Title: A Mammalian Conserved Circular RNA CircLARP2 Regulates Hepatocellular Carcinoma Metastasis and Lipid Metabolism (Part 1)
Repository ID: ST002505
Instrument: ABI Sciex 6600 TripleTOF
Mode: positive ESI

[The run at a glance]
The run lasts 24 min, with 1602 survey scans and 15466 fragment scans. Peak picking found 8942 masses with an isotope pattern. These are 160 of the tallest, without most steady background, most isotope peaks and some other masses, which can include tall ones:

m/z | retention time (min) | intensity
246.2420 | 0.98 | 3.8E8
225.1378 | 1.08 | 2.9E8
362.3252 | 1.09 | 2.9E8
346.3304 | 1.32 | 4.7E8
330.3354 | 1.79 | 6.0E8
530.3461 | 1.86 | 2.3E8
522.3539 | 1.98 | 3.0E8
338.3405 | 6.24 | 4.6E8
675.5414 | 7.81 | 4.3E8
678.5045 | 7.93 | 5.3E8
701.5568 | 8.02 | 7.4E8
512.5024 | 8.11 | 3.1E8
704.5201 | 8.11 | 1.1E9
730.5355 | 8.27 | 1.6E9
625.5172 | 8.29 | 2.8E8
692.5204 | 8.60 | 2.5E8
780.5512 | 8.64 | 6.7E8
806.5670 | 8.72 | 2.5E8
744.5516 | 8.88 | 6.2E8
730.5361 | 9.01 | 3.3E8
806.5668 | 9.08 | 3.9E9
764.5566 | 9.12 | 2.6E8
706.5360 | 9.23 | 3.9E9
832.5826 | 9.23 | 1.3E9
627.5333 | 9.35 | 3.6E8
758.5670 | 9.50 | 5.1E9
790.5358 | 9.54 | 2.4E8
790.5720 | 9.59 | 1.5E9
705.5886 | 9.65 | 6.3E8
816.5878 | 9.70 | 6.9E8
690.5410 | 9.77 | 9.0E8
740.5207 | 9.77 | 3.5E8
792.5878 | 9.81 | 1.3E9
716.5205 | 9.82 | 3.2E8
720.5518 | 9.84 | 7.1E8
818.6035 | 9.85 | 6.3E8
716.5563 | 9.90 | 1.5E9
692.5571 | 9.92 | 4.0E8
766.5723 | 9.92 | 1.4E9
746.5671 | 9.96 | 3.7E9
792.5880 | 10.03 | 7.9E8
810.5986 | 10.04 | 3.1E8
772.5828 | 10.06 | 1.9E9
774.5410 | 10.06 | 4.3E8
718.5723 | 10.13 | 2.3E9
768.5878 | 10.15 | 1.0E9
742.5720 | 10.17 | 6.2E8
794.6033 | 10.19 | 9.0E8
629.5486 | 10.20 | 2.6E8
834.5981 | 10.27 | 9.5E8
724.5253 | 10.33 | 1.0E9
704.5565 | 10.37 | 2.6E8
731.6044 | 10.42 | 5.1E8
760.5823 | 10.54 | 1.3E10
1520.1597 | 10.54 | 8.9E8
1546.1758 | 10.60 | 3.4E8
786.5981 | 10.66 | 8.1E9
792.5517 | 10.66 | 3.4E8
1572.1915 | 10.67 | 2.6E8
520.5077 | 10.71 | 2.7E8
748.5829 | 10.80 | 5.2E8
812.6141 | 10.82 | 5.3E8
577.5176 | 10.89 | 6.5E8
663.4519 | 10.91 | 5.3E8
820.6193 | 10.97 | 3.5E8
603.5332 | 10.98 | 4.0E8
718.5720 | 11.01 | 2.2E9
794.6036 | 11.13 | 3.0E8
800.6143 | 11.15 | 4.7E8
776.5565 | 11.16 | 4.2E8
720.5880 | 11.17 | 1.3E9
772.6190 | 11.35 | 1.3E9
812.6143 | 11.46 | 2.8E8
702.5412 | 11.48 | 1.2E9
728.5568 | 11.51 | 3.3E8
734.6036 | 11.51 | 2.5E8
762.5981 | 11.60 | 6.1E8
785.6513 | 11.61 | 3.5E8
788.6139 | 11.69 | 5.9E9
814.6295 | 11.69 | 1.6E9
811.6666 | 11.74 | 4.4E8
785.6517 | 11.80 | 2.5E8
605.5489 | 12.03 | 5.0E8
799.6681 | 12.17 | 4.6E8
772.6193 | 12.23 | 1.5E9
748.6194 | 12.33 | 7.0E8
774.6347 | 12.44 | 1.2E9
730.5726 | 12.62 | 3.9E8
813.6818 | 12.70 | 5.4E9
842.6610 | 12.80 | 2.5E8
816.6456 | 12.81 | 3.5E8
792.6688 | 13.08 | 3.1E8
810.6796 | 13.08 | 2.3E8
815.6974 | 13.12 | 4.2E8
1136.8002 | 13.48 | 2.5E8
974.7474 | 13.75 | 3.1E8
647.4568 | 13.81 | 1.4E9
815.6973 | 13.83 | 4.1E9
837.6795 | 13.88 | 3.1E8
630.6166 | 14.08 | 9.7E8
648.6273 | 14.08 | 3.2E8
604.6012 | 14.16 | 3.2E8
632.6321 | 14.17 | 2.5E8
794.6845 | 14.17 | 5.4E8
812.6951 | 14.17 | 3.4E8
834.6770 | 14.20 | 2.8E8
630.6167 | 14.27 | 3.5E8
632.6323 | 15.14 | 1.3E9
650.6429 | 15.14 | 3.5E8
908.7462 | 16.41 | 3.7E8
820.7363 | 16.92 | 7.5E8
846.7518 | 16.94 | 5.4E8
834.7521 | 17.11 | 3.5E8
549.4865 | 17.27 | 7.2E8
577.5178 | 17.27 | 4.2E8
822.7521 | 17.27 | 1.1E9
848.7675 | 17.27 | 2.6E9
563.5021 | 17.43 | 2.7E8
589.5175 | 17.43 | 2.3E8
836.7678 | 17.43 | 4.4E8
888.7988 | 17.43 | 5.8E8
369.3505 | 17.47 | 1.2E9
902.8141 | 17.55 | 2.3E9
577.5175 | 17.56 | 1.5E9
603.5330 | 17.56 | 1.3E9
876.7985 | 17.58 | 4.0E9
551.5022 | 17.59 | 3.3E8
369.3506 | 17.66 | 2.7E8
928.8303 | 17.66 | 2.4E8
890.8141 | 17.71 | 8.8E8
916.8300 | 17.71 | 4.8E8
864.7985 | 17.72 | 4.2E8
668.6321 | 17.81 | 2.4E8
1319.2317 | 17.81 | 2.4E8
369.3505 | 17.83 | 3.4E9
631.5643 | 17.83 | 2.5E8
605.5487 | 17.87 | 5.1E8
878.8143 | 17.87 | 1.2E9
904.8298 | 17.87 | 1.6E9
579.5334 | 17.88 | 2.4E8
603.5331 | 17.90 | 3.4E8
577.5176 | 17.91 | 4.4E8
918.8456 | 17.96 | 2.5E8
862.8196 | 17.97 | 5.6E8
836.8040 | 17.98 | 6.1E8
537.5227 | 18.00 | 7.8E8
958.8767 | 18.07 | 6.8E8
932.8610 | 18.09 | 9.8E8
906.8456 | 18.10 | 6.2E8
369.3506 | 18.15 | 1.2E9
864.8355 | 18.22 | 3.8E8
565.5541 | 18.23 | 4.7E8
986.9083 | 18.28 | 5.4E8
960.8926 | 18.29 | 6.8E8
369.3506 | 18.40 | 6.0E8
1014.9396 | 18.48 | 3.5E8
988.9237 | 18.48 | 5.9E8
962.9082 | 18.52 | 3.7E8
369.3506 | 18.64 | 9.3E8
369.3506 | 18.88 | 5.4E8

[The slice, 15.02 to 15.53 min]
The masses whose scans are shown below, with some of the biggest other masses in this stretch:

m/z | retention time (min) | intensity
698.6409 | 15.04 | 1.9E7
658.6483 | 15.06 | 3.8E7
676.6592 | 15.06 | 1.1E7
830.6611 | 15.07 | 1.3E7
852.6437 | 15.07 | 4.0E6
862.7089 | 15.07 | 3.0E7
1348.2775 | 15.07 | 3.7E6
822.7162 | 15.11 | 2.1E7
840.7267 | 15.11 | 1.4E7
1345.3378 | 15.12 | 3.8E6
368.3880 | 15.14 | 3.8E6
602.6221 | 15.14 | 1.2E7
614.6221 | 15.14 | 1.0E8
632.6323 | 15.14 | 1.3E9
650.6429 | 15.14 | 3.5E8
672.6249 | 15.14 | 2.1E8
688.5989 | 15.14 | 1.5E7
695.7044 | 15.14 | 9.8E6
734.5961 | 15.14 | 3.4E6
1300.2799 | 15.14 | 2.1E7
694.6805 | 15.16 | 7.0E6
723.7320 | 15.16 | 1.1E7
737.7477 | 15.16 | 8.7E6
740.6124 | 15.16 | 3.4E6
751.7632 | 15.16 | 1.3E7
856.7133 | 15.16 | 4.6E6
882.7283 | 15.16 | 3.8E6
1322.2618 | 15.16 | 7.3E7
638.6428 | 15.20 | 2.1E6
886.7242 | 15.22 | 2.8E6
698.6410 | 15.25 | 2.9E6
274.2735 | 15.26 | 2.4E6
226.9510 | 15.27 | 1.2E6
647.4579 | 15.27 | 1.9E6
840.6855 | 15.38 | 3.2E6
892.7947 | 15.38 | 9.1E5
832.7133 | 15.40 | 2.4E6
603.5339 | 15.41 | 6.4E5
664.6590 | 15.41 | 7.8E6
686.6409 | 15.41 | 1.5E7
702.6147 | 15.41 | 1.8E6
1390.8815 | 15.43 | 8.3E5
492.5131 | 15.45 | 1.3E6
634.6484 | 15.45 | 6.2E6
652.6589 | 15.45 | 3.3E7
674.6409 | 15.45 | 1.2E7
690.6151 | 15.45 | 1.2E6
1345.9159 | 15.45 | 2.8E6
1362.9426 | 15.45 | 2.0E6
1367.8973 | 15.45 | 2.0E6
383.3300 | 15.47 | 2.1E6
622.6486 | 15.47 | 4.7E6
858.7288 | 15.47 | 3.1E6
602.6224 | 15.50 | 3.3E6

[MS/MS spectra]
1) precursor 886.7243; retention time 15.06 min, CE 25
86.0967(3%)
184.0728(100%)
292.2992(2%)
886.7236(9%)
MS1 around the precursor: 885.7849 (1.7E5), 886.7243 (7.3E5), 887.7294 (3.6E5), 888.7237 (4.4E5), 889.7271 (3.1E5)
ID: Lipid: PC 43:1 (C51H100NO8P, [M+H]+). Only the total of carbons and double bonds is known.
Peaks: 886.7236 precursor | 184.0728 C5H15NO4P+

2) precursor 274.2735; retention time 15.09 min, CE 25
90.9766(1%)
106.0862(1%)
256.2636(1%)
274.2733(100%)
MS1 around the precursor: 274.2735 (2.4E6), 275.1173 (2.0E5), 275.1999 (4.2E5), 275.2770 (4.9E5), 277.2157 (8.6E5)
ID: Composition C16H36NO2+; not identified further.
Peaks: 274.2733 precursor | 256.2636 C16H34NO+ | 106.0862 C4H12NO2+

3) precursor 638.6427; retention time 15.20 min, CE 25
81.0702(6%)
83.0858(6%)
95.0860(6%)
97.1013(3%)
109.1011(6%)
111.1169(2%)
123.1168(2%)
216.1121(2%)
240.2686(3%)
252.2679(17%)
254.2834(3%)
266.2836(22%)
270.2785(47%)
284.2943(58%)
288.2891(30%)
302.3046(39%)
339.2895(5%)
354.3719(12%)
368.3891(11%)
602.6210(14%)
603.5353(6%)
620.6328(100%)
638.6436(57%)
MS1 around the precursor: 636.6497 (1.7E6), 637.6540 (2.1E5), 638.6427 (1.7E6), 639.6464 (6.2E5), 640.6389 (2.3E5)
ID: Probably Cer 41:0;O2, C41H83NO3, as [M+H]+.
Peaks: 638.6436 precursor | 620.6328 C41H82NO2+ | 368.3891 C24H50NO+ | 339.2895 C21H39O3+ | 302.3046 C18H40NO2+ | 288.2891 C17H38NO2+ | 284.2943 C18H38NO+ | 270.2785 C17H36NO+ | 266.2836 C18H36N+ | 252.2679 C17H34N+ | 109.1011 C8H13+ | 95.0860 C7H11+ | 83.0858 C6H11+ | 81.0702 C6H9+

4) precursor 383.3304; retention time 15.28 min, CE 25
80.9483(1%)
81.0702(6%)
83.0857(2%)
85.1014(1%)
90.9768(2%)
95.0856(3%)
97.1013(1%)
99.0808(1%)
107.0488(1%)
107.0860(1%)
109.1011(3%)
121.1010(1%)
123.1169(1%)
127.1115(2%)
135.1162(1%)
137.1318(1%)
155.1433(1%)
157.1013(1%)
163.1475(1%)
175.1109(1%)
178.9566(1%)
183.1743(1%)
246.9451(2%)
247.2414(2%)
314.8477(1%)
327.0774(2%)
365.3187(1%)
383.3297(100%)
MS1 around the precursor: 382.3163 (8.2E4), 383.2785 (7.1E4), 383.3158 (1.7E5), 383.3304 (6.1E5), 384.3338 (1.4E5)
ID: C27H43O+; most likely C27H42O as [M+H]+. No structure assigned.
Structure candidates for C27H42O [M+H]+, most likely first: 3,5-cholestadien-7-one, CC(C)CCCC(C)C1CCC2C3C(=O)C=C4C=CCCC4(C)C3CCC12C 0.15 | CC(C)CCCC(C)C1CCC2C3C(C=O)=C4C=CCCC4(C)C3CCC12C 0.09 | CC(C)CCCC(C)C1CCC2C3C=CC4=CC(O)C=CC4(C)C3CCC12C 0.08 | CC(C)CCCC(C)C1CCC2C3CC(=O)C4=CC=CCC4(C)C3CCC12C 0.04 | CC(C)CCCC(C)C1CCC2C3CC=C4C(=O)C=CCC4(C)C3CCC12C 0.03 | something else 0.61
Peaks: 383.3297 precursor | 247.2414 C18H31+ | 183.1743 C12H23O+ | 175.1109 C12H15O+ | 163.1475 C12H19+ | 157.1013 C12H13+ | 155.1433 C10H19O+ | 137.1318 C10H17+ | 135.1162 C10H15+ | 127.1115 C8H15O+ | 123.1169 C9H15+ | 121.1010 C9H13+ | 109.1011 C8H13+ | 107.0860 C8H11+ | 107.0488 C7H7O+ | 99.0808 C6H11O+ | 97.1013 C7H13+ | 95.0856 C7H11+ | 85.1014 C6H13+ | 83.0857 C6H11+ | 81.0702 C6H9+

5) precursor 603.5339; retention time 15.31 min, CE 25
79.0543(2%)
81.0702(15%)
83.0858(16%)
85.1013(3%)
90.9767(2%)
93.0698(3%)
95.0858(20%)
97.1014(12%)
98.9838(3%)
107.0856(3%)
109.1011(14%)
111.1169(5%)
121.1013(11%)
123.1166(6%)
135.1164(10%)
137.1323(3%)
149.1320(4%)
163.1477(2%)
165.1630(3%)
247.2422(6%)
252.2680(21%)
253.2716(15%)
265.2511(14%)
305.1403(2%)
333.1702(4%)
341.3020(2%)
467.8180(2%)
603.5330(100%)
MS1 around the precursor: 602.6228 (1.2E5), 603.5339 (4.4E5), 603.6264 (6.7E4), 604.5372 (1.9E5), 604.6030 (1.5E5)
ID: Best ion formula, uncertain: C39H71O4+. This spectrum alone may not be enough to confirm it.
Peaks: 603.5330 precursor | 247.2422 C18H31+ | 165.1630 C12H21+ | 163.1477 C12H19+ | 149.1320 C11H17+ | 137.1323 C10H17+ | 135.1164 C10H15+ | 123.1166 C9H15+ | 121.1013 C9H13+ | 111.1169 C8H15+ | 109.1011 C8H13+ | 107.0856 C8H11+ | 97.1014 C7H13+ | 95.0858 C7H11+ | 93.0698 C7H9+ | 85.1013 C6H13+ | 83.0858 C6H11+ | 81.0702 C6H9+ | 79.0543 C6H7+

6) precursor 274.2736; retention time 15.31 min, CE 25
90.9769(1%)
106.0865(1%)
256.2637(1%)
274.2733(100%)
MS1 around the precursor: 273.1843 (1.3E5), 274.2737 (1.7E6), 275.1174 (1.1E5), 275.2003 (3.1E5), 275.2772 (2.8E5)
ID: Composition C16H36NO2+; not identified further.
Peaks: 274.2733 precursor | 256.2637 C16H34NO+ | 106.0865 C4H12NO2+

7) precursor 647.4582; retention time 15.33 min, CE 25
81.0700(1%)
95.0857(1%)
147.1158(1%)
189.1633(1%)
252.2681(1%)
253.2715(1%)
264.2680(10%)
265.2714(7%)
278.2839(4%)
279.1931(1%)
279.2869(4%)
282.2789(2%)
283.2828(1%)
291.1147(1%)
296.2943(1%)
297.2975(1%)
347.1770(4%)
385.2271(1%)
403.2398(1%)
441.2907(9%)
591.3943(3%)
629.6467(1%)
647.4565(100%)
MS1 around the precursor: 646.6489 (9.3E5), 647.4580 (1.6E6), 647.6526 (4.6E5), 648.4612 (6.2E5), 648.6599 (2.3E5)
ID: C42H64O3P+; most likely C42H63O3P as [M+H]+. No structure assigned.

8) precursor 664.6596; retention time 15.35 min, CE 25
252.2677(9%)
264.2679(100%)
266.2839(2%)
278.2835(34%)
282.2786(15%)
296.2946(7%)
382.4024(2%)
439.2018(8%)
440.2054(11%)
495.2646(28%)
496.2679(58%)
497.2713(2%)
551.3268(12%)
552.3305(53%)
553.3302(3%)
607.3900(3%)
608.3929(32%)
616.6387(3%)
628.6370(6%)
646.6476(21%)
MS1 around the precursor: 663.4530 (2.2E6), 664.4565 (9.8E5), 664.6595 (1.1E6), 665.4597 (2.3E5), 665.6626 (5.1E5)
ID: Fragments are those of a ceramide. Mass fits Cer 43:1;O2, C43H85NO3, as [M+H]+. Sum composition; the individual chains are not resolved.
Peaks: 296.2946 C19H38NO+ | 282.2786 C18H36NO+ | 278.2835 C19H36N+ | 264.2679 C18H34N+

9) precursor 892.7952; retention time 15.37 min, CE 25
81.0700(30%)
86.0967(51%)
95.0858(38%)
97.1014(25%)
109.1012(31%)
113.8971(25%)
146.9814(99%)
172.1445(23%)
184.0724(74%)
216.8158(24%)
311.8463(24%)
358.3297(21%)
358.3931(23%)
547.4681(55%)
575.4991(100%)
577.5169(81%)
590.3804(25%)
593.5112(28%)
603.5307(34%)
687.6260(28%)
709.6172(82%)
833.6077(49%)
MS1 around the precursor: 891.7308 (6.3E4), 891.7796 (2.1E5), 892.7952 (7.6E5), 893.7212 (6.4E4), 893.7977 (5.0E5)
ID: Small ions: 172.1445 C8H18N3O+, 109.1012 C8H13+, 97.1014 C7H13+, 95.0858 C7H11+, 86.0967 C5H12N+, 81.0700 C6H9+. No formula scored well. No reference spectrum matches.

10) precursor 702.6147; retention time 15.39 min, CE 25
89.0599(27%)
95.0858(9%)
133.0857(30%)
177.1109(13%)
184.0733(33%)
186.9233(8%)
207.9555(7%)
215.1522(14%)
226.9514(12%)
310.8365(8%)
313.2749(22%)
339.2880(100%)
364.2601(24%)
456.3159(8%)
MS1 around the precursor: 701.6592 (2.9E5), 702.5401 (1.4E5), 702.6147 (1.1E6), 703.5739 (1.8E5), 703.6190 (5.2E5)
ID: Elutes with scan 8, and together they fit one molecule, C43H85NO3, as [M+H]+ there and [M+K]+ here. Going by this scan only: Small ions: 133.0857 C6H13O3+, 95.0858 C7H11+, 89.0599 C4H9O2+. Possible markers: 133.0857 (polyethylene glycol unit), 89.0599 (polyethylene glycol unit). No formula scored well. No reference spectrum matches.

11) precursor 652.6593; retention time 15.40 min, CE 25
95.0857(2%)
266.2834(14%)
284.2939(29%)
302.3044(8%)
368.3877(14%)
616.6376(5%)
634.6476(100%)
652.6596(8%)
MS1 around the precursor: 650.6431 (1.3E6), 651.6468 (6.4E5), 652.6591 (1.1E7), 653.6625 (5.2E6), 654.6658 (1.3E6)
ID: Composition C42H86NO3+; not identified further.

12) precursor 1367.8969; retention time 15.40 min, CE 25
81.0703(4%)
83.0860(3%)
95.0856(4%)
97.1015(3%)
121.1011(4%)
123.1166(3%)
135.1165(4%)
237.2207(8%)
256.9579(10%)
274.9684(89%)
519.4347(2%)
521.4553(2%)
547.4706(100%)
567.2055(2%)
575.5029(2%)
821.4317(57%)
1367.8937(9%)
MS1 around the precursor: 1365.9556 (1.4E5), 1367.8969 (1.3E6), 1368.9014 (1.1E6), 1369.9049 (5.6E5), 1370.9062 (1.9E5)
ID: Best ion formula, uncertain: C73H134NaO17P2+. Much of the strong signal is not assigned to this ion.

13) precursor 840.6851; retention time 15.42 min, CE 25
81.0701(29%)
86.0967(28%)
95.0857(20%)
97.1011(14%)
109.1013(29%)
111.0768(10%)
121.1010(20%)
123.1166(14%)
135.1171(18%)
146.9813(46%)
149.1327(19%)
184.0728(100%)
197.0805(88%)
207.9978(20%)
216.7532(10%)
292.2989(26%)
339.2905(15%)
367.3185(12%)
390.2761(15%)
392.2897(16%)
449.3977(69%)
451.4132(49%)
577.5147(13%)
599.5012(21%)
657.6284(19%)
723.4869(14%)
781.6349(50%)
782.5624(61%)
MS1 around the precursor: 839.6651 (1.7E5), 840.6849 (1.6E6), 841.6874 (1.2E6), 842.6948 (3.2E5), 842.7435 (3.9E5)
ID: Small ions: 149.1327 C11H17+, 135.1171 C10H15+, 123.1166 C9H15+, 121.1010 C9H13+, 109.1013 C8H13+, 97.1011 C7H13+, 95.0857 C7H11+, 86.0967 C5H12N+, 81.0701 C6H9+. No formula scored well. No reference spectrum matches.

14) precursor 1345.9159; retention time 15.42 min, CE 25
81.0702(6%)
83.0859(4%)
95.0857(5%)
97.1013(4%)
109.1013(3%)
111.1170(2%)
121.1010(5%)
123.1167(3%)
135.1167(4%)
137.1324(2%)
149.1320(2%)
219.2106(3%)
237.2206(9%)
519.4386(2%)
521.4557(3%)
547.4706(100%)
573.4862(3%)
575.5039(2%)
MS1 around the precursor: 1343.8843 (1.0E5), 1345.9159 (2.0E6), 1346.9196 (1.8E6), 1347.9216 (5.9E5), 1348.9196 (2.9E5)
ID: Comes out with scan 12, and together they fit one molecule, C73H134O17P2, as [M+Na]+ there and [M+H]+ here. That would make the ion C73H135O17P2+.

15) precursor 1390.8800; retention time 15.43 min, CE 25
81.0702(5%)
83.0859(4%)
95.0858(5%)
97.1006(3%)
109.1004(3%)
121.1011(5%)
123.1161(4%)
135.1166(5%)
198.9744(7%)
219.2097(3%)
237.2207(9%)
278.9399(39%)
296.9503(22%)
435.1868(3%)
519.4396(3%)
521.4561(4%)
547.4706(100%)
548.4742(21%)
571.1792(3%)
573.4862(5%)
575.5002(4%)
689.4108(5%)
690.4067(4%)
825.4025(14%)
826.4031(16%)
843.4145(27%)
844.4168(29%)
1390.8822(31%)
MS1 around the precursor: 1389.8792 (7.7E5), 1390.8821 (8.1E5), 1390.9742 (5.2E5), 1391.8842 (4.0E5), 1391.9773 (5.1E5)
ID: Small ions: 135.1166 C10H15+, 121.1011 C9H13+, 95.0858 C7H11+, 81.0702 C6H9+. No formula scored well. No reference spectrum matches.

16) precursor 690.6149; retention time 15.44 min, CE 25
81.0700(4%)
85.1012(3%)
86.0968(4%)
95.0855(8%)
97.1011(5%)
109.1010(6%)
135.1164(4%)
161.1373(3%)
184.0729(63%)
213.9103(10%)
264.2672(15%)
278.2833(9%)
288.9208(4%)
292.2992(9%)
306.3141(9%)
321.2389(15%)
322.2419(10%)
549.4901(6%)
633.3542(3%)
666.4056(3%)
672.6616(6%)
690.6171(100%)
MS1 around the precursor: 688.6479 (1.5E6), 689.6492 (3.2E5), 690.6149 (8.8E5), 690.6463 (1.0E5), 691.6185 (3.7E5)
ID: Appears at about the same time as scan 11, and together they fit one molecule, C42H85NO3, as [M+H]+ there and [M+K]+ here. Going by this scan only: Small ions: 135.1164 C10H15+, 109.1010 C8H13+, 97.1011 C7H13+, 95.0855 C7H11+, 86.0968 C5H12N+, 85.1012 C6H13+, 81.0700 C6H9+. Formula candidates: C40H85NO5P+ 0.12. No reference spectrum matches.

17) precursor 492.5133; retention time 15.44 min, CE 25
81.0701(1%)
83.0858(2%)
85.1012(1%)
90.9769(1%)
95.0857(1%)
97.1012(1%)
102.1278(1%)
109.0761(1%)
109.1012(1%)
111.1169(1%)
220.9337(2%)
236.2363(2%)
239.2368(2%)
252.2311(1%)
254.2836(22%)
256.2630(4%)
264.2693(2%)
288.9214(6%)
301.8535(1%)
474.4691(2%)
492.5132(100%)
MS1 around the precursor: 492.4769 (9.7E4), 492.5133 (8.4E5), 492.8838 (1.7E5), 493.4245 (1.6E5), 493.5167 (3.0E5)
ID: Best ion formula, uncertain: C33H66NO+.
Structure candidates for C33H65NO [M+H]+, most likely first: CCCCCCCCC=CCCCCCCCNC(=O)CCCCCCCCCCCCCCC (in silico) 0.16 | something else 0.84
Peaks: 492.5132 precursor | 264.2693 C18H34N+ | 256.2630 C16H34NO+ | 254.2836 C17H36N+ | 239.2368 C16H31O+ | 102.1278 C6H16N+ | 97.1012 C7H13+ | 95.0857 C7H11+ | 83.0858 C6H11+

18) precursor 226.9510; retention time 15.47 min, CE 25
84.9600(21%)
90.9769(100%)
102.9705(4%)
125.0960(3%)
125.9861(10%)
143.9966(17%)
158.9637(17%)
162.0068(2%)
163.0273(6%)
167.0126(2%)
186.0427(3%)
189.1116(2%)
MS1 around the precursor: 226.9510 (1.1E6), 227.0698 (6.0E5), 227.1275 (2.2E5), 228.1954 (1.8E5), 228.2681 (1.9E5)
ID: Likely salt cluster ion.

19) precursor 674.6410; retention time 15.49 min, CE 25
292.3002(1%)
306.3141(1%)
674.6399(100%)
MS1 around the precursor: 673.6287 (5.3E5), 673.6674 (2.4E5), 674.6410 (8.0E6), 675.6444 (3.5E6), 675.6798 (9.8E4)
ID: Comes out with scan 11, and together they fit one molecule, C42H85NO3, as [M+H]+ there and [M+Na]+ here. Probably Cer 42:0;O2, C42H85NO3, as [M+Na]+. Another ion of the same compound would help confirm this.
Peaks: 674.6399 precursor | 306.3141 C19H41NNa+ | 292.3002 C20H38N+

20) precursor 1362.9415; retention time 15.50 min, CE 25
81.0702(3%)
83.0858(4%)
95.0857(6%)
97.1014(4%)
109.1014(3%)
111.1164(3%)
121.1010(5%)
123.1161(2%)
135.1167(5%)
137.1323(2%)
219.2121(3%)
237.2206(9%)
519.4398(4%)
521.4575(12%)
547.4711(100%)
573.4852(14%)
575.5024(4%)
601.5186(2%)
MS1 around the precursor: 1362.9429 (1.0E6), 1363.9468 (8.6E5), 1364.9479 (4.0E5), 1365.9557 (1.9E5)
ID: Appears at about the same time as scan 12, and the two masses fit one molecule, C73H134O17P2, as [M+Na]+ there and [M+NH4]+ here. From this scan alone: Small ions: 135.1167 C10H15+, 95.0857 C7H11+. No formula scored well. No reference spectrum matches.

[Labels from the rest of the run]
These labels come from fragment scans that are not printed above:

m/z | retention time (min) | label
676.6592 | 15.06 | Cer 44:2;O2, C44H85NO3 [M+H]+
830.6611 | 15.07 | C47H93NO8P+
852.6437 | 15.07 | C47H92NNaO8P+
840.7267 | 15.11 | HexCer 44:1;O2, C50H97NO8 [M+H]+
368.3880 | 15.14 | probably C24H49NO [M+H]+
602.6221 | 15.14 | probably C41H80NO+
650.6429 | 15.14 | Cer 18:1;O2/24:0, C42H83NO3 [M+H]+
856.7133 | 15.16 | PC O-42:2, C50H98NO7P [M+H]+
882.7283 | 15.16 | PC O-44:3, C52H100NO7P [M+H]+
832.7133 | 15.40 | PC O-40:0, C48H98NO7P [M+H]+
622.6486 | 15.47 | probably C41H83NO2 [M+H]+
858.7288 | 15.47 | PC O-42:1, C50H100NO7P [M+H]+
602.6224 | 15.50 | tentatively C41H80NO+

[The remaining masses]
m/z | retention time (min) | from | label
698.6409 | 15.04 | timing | probably [M+Na]+ of the molecule that gives 676.6592 (Cer 44:2;O2)
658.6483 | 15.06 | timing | probably [M+H-H2O]+ of the molecule that gives 676.6592 (Cer 44:2;O2)
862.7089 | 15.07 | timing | probably [M+Na]+ of the molecule that gives 840.7267 (HexCer 44:1;O2)
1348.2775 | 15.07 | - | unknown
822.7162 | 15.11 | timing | probably [M+H-H2O]+ of the molecule that gives 840.7267 (HexCer 44:1;O2)
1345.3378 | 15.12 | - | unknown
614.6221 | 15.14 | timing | probably [M+H-2H2O]+ of the molecule that gives 650.6429 (Cer 18:1;O2/24:0)
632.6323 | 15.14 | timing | probably [M+H-H2O]+ of the molecule that gives 650.6429 (Cer 18:1;O2/24:0)
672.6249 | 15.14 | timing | probably [M+Na]+ of the molecule that gives 650.6429 (Cer 18:1;O2/24:0)
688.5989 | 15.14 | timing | probably [M+K]+ of the molecule that gives 650.6429 (Cer 18:1;O2/24:0)
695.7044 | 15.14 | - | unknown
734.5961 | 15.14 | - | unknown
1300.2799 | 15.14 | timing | probably [2M+H]+ of the molecule that gives 650.6429 (Cer 18:1;O2/24:0)
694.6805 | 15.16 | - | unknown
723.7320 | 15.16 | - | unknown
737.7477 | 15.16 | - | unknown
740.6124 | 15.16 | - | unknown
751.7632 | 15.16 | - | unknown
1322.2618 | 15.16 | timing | probably [2M+Na]+ of the molecule that gives 650.6429 (Cer 18:1;O2/24:0)
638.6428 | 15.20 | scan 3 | likely Cer 41:0;O2, C41H83NO3 [M+H]+
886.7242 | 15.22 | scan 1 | PC 43:1, C51H100NO8P [M+H]+
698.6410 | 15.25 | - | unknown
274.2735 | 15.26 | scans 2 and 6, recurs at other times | C16H36NO2+ (perhaps background, or a peak's tail)
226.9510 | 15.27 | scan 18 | probably a salt cluster ion
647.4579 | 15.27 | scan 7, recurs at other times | probably C42H63O3P [M+H]+ (perhaps background, or a peak's tail)
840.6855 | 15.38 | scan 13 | unknown
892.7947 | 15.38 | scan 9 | unknown
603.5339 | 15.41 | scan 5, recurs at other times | tentatively C39H71O4+ (perhaps background, or a peak's tail)
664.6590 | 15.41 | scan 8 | Cer 43:1;O2, C43H85NO3 [M+H]+
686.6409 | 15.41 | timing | probably [M+Na]+ of the molecule that gives 664.6590 (Cer 43:1;O2)
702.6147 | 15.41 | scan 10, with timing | probably [M+K]+ of the molecule that gives 664.6590 (Cer 43:1;O2)
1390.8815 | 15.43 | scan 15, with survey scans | probably an isotope peak of 1389.8782
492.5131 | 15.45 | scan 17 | tentatively C33H66NO+
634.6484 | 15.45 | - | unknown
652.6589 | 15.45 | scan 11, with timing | probably [M+H]+ of the molecule that gives 674.6409 (likely Cer 42:0;O2)
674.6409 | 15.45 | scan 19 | likely Cer 42:0;O2, C42H85NO3 [M+Na]+
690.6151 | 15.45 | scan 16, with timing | probably [M+K]+ of the molecule that gives 674.6409 (likely Cer 42:0;O2)
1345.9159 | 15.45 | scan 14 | tentatively C73H135O17P2+ (the spectrum may be mixed), which with 1367.8973 and 1362.9426 fits [M+H]+ of C73H134O17P2
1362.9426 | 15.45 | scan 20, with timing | probably [M+NH4]+ of the molecule that gives 1345.9159 (tentatively C73H134O17P2)
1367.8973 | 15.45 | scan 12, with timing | probably [M+Na]+ of the molecule that gives 1345.9159 (tentatively C73H134O17P2)
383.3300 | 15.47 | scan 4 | probably C27H42O [M+H]+

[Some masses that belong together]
- At 15.06 min, 3 masses probably come from one molecule, Cer 44:2;O2 (C44H85NO3): 676.6592 [M+H]+, 698.6409 [M+Na]+ and 658.6483 [M+H-H2O]+.
- At 15.11 min, 3 masses probably come from one molecule, HexCer 44:1;O2 (C50H97NO8): 840.7267 [M+H]+, 862.7089 [M+Na]+ and 822.7162 [M+H-H2O]+.
- At 15.14 min, 7 masses probably come from one molecule, Cer 18:1;O2/24:0 (C42H83NO3): 650.6429 [M+H]+, 672.6249 [M+Na]+, 688.5989 [M+K]+, 632.6323 [M+H-H2O]+, 614.6221 [M+H-2H2O]+, 1300.2799 [2M+H]+ and 1322.2618 [2M+Na]+.
- At 15.41 min, 3 masses probably come from one molecule, Cer 43:1;O2 (C43H85NO3): 664.6590 [M+H]+, 686.6409 [M+Na]+ and 702.6147 [M+K]+.
- At 15.45 min, 3 masses probably come from one molecule, likely Cer 42:0;O2 (C42H85NO3): 674.6409 [M+Na]+, 652.6589 [M+H]+ and 690.6151 [M+K]+.
- At 15.45 min, 3 masses probably come from one molecule, C73H134O17P2: 1345.9159 [M+H]+, 1367.8973 [M+Na]+ and 1362.9426 [M+NH4]+.